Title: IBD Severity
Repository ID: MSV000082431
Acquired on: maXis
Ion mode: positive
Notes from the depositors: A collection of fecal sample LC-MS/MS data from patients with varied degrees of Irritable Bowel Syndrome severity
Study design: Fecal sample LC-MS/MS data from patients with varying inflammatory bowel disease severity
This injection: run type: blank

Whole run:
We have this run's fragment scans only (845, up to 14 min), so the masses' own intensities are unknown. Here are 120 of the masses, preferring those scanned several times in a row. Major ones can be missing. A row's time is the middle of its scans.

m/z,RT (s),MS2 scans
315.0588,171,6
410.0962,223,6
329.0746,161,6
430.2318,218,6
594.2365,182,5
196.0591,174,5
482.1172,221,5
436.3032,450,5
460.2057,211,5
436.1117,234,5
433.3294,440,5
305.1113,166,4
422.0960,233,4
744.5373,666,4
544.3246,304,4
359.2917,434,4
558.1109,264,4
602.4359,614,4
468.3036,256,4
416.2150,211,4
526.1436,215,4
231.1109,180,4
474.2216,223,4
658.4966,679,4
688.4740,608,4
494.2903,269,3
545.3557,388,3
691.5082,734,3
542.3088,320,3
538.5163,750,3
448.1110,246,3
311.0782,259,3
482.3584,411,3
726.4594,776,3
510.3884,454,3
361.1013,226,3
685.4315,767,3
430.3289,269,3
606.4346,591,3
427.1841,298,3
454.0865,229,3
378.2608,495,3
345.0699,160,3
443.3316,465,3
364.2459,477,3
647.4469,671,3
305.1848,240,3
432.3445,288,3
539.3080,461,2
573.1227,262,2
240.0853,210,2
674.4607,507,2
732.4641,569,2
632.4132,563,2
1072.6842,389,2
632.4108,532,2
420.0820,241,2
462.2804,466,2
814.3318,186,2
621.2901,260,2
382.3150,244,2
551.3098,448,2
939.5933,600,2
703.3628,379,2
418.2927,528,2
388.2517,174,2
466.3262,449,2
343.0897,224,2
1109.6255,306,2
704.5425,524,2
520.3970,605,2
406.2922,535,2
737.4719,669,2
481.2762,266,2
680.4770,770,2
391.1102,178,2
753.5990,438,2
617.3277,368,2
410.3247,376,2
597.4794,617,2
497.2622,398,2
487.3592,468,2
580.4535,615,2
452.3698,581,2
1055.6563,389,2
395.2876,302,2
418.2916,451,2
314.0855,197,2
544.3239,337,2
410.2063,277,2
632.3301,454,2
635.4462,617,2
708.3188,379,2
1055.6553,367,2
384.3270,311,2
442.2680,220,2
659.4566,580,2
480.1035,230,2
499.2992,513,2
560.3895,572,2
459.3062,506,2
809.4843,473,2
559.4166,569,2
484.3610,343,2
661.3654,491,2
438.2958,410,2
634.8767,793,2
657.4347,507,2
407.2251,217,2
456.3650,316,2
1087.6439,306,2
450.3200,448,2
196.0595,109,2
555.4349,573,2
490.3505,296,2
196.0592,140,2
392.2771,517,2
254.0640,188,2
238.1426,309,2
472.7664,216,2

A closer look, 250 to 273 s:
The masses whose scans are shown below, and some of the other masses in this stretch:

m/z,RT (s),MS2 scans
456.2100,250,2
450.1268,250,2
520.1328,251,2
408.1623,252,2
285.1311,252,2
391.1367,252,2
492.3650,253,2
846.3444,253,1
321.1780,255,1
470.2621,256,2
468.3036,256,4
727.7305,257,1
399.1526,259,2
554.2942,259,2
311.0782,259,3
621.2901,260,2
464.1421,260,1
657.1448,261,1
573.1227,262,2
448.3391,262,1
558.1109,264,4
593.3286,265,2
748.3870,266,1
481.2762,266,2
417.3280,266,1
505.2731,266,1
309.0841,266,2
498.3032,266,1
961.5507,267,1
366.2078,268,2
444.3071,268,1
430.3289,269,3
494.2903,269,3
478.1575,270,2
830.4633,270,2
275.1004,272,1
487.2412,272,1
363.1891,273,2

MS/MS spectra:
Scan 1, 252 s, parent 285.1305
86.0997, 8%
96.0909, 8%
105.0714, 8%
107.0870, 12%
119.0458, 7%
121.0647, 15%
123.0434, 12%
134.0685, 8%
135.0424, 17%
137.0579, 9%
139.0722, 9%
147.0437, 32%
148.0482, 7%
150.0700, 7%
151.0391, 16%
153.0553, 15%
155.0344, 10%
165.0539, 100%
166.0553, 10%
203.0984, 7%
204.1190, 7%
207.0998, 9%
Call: Best ion formula, uncertain: C14H21O6+.
Fragment ions:
  121.0647 = C8H9O+
  123.0434 = C7H7O2+
  135.0424 = C8H7O2+
  137.0579 = C8H9O2+
  147.0437 = C9H7O2+
  151.0391 = C8H7O3+
  153.0553 = C8H9O3+
  155.0344 = C7H7O4+
  165.0539 = C9H9O3+
  207.0998 = C12H15O3+ (C2H6O3 lost)

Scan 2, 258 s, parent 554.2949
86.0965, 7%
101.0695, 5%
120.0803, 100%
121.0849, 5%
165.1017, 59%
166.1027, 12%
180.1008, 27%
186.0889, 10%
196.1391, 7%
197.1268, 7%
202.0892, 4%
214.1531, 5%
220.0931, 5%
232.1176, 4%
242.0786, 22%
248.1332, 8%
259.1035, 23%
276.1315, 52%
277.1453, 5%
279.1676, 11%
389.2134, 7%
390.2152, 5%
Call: C29H40N5O6+; most likely C29H39N5O6 as [M+H]+. No structure assigned. Likely class: Polypeptides.
Possible structures for C29H39N5O6 [M+H]+ (probability):
  CC(C)CC(NC(=O)C(CCC(N)=O)NC(=O)C(N)Cc1ccccc1)C(=O)NC(Cc1ccccc1)C(=O)O (in silico) (11%)
  CCC(C)C(NC(=O)C(CCC(N)=O)NC(=O)C(N)Cc1ccccc1)C(=O)NC(Cc1ccccc1)C(=O)O (in silico) (6%)
  something else (83%)
Fragment ions:
  86.0965 = C5H12N+
  101.0695 = C4H9N2O+
  120.0803 = C8H10N+
  165.1017 = C9H13N2O+
  180.1008 = C10H14NO2+
  196.1391 = C5H18N5O3+
  197.1268 = C10H17N2O2+
  214.1531 = C10H20N3O2+
  248.1332 = C8H18N5O4+
  259.1035 = C9H15N4O5+
  276.1315 = C14H18N3O3+
  279.1676 = C15H23N2O3+
  389.2134 = C20H29N4O4+
  390.2152 = C24H28N3O2+

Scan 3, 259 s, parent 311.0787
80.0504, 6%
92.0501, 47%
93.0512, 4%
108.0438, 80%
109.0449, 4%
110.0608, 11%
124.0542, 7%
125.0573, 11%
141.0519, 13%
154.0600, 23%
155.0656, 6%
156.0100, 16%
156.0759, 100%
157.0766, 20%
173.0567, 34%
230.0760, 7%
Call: [M+H]+ of C12H14N4O4S. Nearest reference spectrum Sulfadimethoxine, c1c(NS(=O)(=O)c2ccc(N)cc2)nc(OC)nc1OC; the fit is partial, so an isomer is as likely.
Fragment ions:
  80.0504 = C5H6N+
  92.0501 = C6H6N+
  108.0438 = C6H6NO+
  154.0600 = C6H8N3O2+
  156.0100 = C6H6NO2S+
  156.0759 = C6H10N3O2+

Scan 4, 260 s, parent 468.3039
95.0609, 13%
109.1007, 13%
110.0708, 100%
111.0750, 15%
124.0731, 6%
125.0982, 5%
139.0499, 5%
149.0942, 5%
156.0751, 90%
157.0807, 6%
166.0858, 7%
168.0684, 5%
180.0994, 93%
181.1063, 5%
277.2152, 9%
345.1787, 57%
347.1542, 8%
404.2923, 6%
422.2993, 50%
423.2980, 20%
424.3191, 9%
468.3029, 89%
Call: C24H42N3O6+; most likely C24H41N3O6 as [M+H]+. No structure assigned.
Possible structures for C24H41N3O6 [M+H]+ (probability):
  CCCCCCCCC1OOC(CCCCCCCC(=O)NC(Cc2cnc[nH]2)C(=O)O)O1 (in silico) (11%)
  something else (89%)
Fragment ions:
  95.0609 = C5H7N2+
  109.1007 = C8H13+
  110.0708 = C5H8N3+
  139.0499 = C6H7N2O2+
  156.0751 = C6H10N3O2+
  166.0858 = C9H12NO2+
  180.0994 = C10H14NO2+
  181.1063 = C7H17O5+
  277.2152 = C18H29O2+
  404.2923 = C23H38N3O3+ (CH2O2 + H2O lost)
  422.2993 = C23H40N3O4+ (CH2O2 lost)
  468.3029 = precursor

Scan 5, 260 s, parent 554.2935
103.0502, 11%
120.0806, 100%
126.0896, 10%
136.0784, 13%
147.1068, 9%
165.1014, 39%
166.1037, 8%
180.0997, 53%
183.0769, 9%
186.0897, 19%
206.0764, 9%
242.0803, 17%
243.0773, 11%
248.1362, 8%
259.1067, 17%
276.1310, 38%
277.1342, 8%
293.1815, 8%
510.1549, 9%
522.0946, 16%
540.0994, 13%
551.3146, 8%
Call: C29H40N5O6+; most likely C29H39N5O6 as [M+H]+. No structure assigned. This scan alone may not settle the call.
Possible structures for C29H39N5O6 [M+H]+ (probability):
  CC(C)CC(NC(=O)C(CCC(N)=O)NC(=O)C(N)Cc1ccccc1)C(=O)NC(Cc1ccccc1)C(=O)O (in silico) (10%)
  CCC(C)C(NC(=O)C(CCC(N)=O)NC(=O)C(N)Cc1ccccc1)C(=O)NC(Cc1ccccc1)C(=O)O (in silico) (5%)
  something else (85%)
Fragment ions:
  103.0502 = C3H7N2O2+
  120.0806 = C8H10N+
  165.1014 = C9H13N2O+
  183.0769 = C8H11N2O3+
  186.0897 = C12H12NO+
  206.0764 = C6H12N3O5+
  242.0803 = C14H12NO3+
  259.1067 = C14H15N2O3+
  293.1815 = C11H25N4O5+

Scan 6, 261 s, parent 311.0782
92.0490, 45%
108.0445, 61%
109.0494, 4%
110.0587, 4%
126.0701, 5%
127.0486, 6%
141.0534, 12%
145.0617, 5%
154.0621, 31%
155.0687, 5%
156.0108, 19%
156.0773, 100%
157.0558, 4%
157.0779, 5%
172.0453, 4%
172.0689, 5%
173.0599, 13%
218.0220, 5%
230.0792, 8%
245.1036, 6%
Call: [M+H]+ of C12H14N4O4S, probably Sulfadimethoxine, COc1cc(NS(=O)(=O)c2ccc(N)cc2)nc(OC)n1.
Possible structures for C12H14N4O4S [M+H]+ (probability):
  Sulfadimethoxine, COc1cc(NS(=O)(=O)c2ccc(N)cc2)nc(OC)n1 (76%)
  sulphamoprine, COc1cc(OC)nc(NS(=O)(=O)c2ccc(N)cc2)n1 (9%)
  Sulfadoxine, COc1ncnc(NS(=O)(=O)c2ccc(N)cc2)c1OC (5%)
  something else (10%)
Fragment ions:
  92.0490 = C6H6N+ (piece *c1ccc(N)cc1)
  108.0445 = C6H6NO+
  110.0587 = C6H8NO+
  127.0486 = C5H7N2O2+
  141.0534 = C7H9O3+
  155.0687 = C8H11O3+
  156.0108 = C6H6NO2S+ (piece *S(=O)(=O)c1ccc(N)cc1)
  218.0220 = C6H8N3O4S+ (piece *S(=O)(=O)Nc1cc(OC)nc(OC)n1)
  245.1036 = C12H13N4O2+ (H2O2S lost)

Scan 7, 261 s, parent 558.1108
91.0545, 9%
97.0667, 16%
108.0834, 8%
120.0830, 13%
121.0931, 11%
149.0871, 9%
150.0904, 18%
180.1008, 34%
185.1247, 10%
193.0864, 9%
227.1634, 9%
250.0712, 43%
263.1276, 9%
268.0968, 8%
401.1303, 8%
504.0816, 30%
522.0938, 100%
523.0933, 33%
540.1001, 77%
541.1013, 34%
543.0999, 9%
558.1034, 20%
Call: Precursor loses H2O to 540.1001, 3 H2O to 504.0816. By mass alone: 91.0545 C7H7+. Tentative formulas, best first: C23H23F3N3O8S+ 0.21.

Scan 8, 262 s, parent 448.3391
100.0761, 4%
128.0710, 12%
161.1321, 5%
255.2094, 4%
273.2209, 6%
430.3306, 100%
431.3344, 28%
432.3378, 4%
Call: Ion formula C27H46NO4+; adduct and structure open.
Fragment ions:
  100.0761 = C5H10NO+
  128.0710 = C6H10NO2+
  161.1321 = C12H17+
  255.2094 = C19H27+
  273.2209 = C19H29O+
  430.3306 = C27H44NO3+ (H2O lost)

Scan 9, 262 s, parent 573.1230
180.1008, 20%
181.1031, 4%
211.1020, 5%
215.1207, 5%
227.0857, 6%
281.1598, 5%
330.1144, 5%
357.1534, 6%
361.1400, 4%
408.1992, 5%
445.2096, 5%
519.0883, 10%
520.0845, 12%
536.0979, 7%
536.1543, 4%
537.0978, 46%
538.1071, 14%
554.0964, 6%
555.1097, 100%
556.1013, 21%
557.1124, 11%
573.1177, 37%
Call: Precursor loses H2O to 555.1097, 3 H2O to 519.0883. Tentative formulas, best first: C25H22FN4O11+ 0.20.

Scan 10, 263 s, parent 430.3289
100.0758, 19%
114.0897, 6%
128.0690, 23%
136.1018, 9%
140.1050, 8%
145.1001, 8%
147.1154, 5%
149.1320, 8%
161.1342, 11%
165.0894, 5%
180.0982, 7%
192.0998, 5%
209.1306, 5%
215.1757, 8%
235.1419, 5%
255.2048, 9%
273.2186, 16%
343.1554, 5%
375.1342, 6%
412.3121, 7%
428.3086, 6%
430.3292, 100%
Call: Best ion formula, uncertain: C27H44NO3+.

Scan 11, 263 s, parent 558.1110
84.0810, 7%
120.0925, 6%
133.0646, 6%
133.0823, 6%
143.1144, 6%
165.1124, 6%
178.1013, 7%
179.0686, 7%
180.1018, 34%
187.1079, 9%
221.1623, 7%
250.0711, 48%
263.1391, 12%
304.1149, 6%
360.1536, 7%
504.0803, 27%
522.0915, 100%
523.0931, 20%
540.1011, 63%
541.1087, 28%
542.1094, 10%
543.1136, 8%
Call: Precursor loses H2O to 540.1011, 2 H2O to 522.0915, 3 H2O to 504.0803. By mass alone: 84.0810 C5H10N+.

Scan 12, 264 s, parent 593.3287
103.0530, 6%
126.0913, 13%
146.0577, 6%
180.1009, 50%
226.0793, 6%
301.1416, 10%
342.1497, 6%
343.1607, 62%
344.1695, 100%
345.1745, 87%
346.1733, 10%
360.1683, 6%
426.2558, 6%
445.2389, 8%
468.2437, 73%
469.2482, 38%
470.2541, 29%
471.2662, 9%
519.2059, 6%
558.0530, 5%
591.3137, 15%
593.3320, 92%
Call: C33H45N4O6+; most likely C33H44N4O6 as [M+H]+. No structure assigned.
Possible structures for C33H44N4O6 [M+H]+ (probability):
  CCC1=C(C)C(=O)NC1CC1=NC(=Cc2[nH]c(CC3NC(=O)C(CC)C3C)c(C)c2CCC(=O)O)C(CCC(=O)O)=C1C (in silico) (12%)
  CCC=C(C)C(Cc1[nH]c(C=C2N=C(CC3NC(=O)C(C)=C3CC)C(C)=C2CCC(=O)O)c(CCC(=O)O)c1C)NC=O (4%)
  something else (84%)
Fragment ions:
  103.0530 = C8H7+
  126.0913 = C7H12NO+
  180.1009 = C10H14NO2+
  226.0793 = C9H12N3O4+
  342.1497 = C23H20NO2+
  345.1745 = C14H25N4O6+
  360.1683 = C22H22N3O2+
  426.2558 = C21H36N3O6+
  468.2437 = C26H34N3O5+
  469.2482 = C30H33N2O3+
  593.3320 = precursor

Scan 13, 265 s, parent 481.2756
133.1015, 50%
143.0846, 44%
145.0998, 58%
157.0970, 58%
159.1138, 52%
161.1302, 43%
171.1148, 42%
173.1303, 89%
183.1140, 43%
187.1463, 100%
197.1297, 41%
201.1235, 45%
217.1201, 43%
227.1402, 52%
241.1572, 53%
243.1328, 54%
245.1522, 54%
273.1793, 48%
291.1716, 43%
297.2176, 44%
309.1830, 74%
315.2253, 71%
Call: Best ion formula, uncertain: C26H41O8+. This ion alone may not settle the call.
Fragment ions:
  133.1015 = C10H13+
  143.0846 = C11H11+
  145.0998 = C11H13+
  161.1302 = C12H17+
  171.1148 = C13H15+
  173.1303 = C13H17+
  187.1463 = C14H19+
  197.1297 = C15H17+
  217.1201 = C14H17O2+
  227.1402 = C16H19O+
  241.1572 = C17H21O+
  245.1522 = C16H21O2+
  297.2176 = C21H29O+

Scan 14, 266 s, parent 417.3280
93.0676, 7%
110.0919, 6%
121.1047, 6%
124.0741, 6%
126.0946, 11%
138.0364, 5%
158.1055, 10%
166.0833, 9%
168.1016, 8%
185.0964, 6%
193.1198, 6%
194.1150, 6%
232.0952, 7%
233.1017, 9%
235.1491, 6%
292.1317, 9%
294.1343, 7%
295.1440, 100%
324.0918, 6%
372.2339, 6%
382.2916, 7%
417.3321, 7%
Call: Unknown.

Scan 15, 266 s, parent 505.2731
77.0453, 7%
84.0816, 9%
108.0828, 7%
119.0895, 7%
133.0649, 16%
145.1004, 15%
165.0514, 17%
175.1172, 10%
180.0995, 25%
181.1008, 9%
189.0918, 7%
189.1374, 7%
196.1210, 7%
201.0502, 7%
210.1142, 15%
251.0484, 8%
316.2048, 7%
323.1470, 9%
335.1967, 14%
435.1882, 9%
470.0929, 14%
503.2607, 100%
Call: By mass alone: 145.1004 C11H13+, 84.0816 C5H10N+.

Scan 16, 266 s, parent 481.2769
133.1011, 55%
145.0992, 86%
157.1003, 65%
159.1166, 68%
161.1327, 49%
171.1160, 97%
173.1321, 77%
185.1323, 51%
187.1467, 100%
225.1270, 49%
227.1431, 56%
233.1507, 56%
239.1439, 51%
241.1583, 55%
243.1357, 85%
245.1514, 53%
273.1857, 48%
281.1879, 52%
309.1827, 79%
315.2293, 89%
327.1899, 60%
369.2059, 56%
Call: Best ion formula, uncertain: C26H41O8+. This ion alone may not settle the call.
Fragment ions:
  133.1011 = C10H13+
  145.0992 = C11H13+
  157.1003 = C12H13+
  159.1166 = C12H15+
  161.1327 = C12H17+
  171.1160 = C13H15+
  173.1321 = C13H17+
  185.1323 = C14H17+
  187.1467 = C14H19+
  225.1270 = C16H17O+
  227.1431 = C16H19O+
  233.1507 = C15H21O2+
  239.1439 = C17H19O+
  241.1583 = C17H21O+
  243.1357 = C16H19O2+
  245.1514 = C16H21O2+
  273.1857 = C18H25O2+
  315.2293 = C21H31O2+
  369.2059 = C23H29O4+

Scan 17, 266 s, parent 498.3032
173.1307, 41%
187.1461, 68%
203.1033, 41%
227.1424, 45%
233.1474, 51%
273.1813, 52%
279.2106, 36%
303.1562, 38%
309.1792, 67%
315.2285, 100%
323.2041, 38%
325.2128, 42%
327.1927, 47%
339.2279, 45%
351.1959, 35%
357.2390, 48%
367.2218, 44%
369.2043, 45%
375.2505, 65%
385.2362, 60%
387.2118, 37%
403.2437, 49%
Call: Ion formula C26H44NO8+; adduct and structure open.
Fragment ions:
  173.1307 = C13H17+
  187.1461 = C14H19+
  227.1424 = C16H19O+
  273.1813 = C18H25O2+
  315.2285 = C21H31O2+
  323.2041 = C15H31O7+
  339.2279 = C23H31O2+
  351.1959 = C23H27O3+
  357.2390 = C23H33O3+
  367.2218 = C24H31O3+
  369.2043 = C23H29O4+
  375.2505 = C23H35O4+
  385.2362 = C24H33O4+
  387.2118 = C23H31O5+
  403.2437 = C24H35O5+

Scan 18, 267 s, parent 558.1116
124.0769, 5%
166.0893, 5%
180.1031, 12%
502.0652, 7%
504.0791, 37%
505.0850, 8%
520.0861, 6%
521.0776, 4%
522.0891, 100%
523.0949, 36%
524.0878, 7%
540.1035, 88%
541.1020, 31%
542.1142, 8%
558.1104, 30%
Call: Precursor loses H2O to 540.1035, 2 H2O to 522.0891, 3 H2O to 504.0791. Tentative formulas, best first: C19H28NO16S+ 0.08.

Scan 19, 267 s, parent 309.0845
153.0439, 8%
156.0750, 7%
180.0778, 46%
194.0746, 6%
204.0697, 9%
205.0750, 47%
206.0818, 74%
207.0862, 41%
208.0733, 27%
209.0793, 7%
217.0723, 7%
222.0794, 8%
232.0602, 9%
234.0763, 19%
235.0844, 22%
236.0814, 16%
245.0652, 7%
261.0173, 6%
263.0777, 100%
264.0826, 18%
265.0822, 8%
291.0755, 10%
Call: C17H13N2O4+; most likely C17H12N2O4 as [M+H]+. No structure assigned.

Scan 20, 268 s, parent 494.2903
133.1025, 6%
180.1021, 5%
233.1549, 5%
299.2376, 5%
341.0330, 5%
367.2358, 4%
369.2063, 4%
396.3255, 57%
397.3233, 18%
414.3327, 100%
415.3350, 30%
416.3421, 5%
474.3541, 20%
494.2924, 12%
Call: C27H44NO5S+; most likely C27H43NO5S as [M+H]+. No structure assigned.
Fragment ions:
  133.1025 = C7H17S+
  180.1021 = C10H14NO2+
  233.1549 = C12H25O2S+
  369.2063 = C20H33O4S+
  396.3255 = C27H42NO+ (H2O4S lost)
  414.3327 = C27H44NO2+ (SO3 lost)
  494.2924 = precursor

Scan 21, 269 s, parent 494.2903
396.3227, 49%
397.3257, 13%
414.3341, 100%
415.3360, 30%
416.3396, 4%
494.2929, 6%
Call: C27H44NO5S+; most likely C27H43NO5S as [M+H]+. No structure assigned.
Fragment ions:
  396.3227 = C27H42NO+ (H2O4S lost)
  414.3341 = C27H44NO2+ (SO3 lost)
  494.2929 = precursor

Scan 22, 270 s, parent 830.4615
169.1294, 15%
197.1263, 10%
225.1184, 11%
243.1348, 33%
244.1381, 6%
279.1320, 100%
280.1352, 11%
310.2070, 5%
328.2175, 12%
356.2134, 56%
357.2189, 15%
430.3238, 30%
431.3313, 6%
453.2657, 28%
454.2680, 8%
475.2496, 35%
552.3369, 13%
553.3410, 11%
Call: Best ion formula, uncertain: C41H64N7O11+.
Fragment ions:
  197.1263 = C10H17N2O2+
  225.1184 = C6H17N4O5+
  310.2070 = C11H28N5O5+
  328.2175 = C11H30N5O6+

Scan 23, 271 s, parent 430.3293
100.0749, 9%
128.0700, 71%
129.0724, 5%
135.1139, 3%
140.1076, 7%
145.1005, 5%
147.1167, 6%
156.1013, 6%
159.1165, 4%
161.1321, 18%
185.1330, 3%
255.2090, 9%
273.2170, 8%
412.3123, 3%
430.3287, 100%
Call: C27H44NO3+; most likely C27H43NO3 as [M+H]+. No structure assigned.
Fragment ions:
  100.0749 = C5H10NO+
  128.0700 = C6H10NO2+
  140.1076 = C8H14NO+
  145.1005 = C11H13+
  147.1167 = C11H15+
  156.1013 = C8H14NO2+
  159.1165 = C12H15+
  161.1321 = C12H17+
  185.1330 = C14H17+
  255.2090 = C19H27+
  430.3287 = precursor

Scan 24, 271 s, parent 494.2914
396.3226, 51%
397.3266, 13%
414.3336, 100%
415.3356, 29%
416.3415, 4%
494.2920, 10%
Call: C27H44NO5S+; most likely C27H43NO5S as [M+H]+. No structure assigned.
Fragment ions:
  396.3226 = C27H42NO+ (H2O4S lost)
  414.3336 = C27H44NO2+ (SO3 lost)
  494.2920 = precursor

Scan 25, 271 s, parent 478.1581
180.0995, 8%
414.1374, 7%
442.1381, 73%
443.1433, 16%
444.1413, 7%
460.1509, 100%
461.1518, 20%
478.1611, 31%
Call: Precursor loses 2 H2O to 442.1381. Tentative formulas, best first: C25H24N3O7+ 0.44.

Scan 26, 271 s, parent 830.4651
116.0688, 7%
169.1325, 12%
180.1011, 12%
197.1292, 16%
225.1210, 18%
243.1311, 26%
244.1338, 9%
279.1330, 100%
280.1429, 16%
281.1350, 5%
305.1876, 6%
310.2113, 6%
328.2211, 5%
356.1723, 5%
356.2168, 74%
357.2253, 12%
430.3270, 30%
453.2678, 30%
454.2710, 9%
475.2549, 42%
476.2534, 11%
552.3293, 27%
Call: Best ion formula, uncertain: C41H64N7O11+.
Fragment ions:
  169.1325 = C9H17N2O+
  180.1011 = C10H14NO2+
  197.1292 = C10H17N2O2+
  280.1429 = C17H18N3O+
  305.1876 = C22H25O+
  310.2113 = C16H28N3O3+

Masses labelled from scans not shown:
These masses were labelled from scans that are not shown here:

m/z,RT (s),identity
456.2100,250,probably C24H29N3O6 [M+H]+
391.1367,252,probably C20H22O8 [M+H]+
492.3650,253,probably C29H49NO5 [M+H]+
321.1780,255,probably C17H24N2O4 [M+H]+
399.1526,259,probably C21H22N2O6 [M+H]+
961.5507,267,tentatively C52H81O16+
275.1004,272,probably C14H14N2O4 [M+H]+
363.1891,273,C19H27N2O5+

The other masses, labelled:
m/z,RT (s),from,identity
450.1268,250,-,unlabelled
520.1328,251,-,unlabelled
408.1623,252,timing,probably [M+NH4]+ of the molecule that gives 391.1367 (C20H22O8)
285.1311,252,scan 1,tentatively C14H21O6+
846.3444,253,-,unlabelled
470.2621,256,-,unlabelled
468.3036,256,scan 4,probably C24H41N3O6 [M+H]+
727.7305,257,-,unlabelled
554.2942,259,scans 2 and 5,probably C29H39N5O6 [M+H]+
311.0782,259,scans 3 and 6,"likely Sulfadimethoxine, C12H14N4O4S [M+H]+, often an added standard"
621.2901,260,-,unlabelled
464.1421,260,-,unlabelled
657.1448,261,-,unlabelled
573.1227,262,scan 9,unlabelled
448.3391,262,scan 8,C27H46NO4+
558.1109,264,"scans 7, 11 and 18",unlabelled
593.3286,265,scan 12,probably C33H44N4O6 [M+H]+
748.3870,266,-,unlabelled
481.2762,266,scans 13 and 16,tentatively C26H41O8+
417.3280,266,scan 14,unlabelled
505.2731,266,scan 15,unlabelled
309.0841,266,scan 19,probably C17H12N2O4 [M+H]+
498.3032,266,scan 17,C26H44NO8+
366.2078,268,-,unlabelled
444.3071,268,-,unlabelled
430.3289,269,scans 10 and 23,probably C27H43NO3 [M+H]+
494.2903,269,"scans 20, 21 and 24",probably C27H43NO5S [M+H]+
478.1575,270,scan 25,unlabelled
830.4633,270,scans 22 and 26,tentatively C41H64N7O11+
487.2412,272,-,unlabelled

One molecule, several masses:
- At 252 s, 2 masses probably come from one molecule, C20H22O8: 391.1367 [M+H]+ and 408.1623 [M+NH4]+.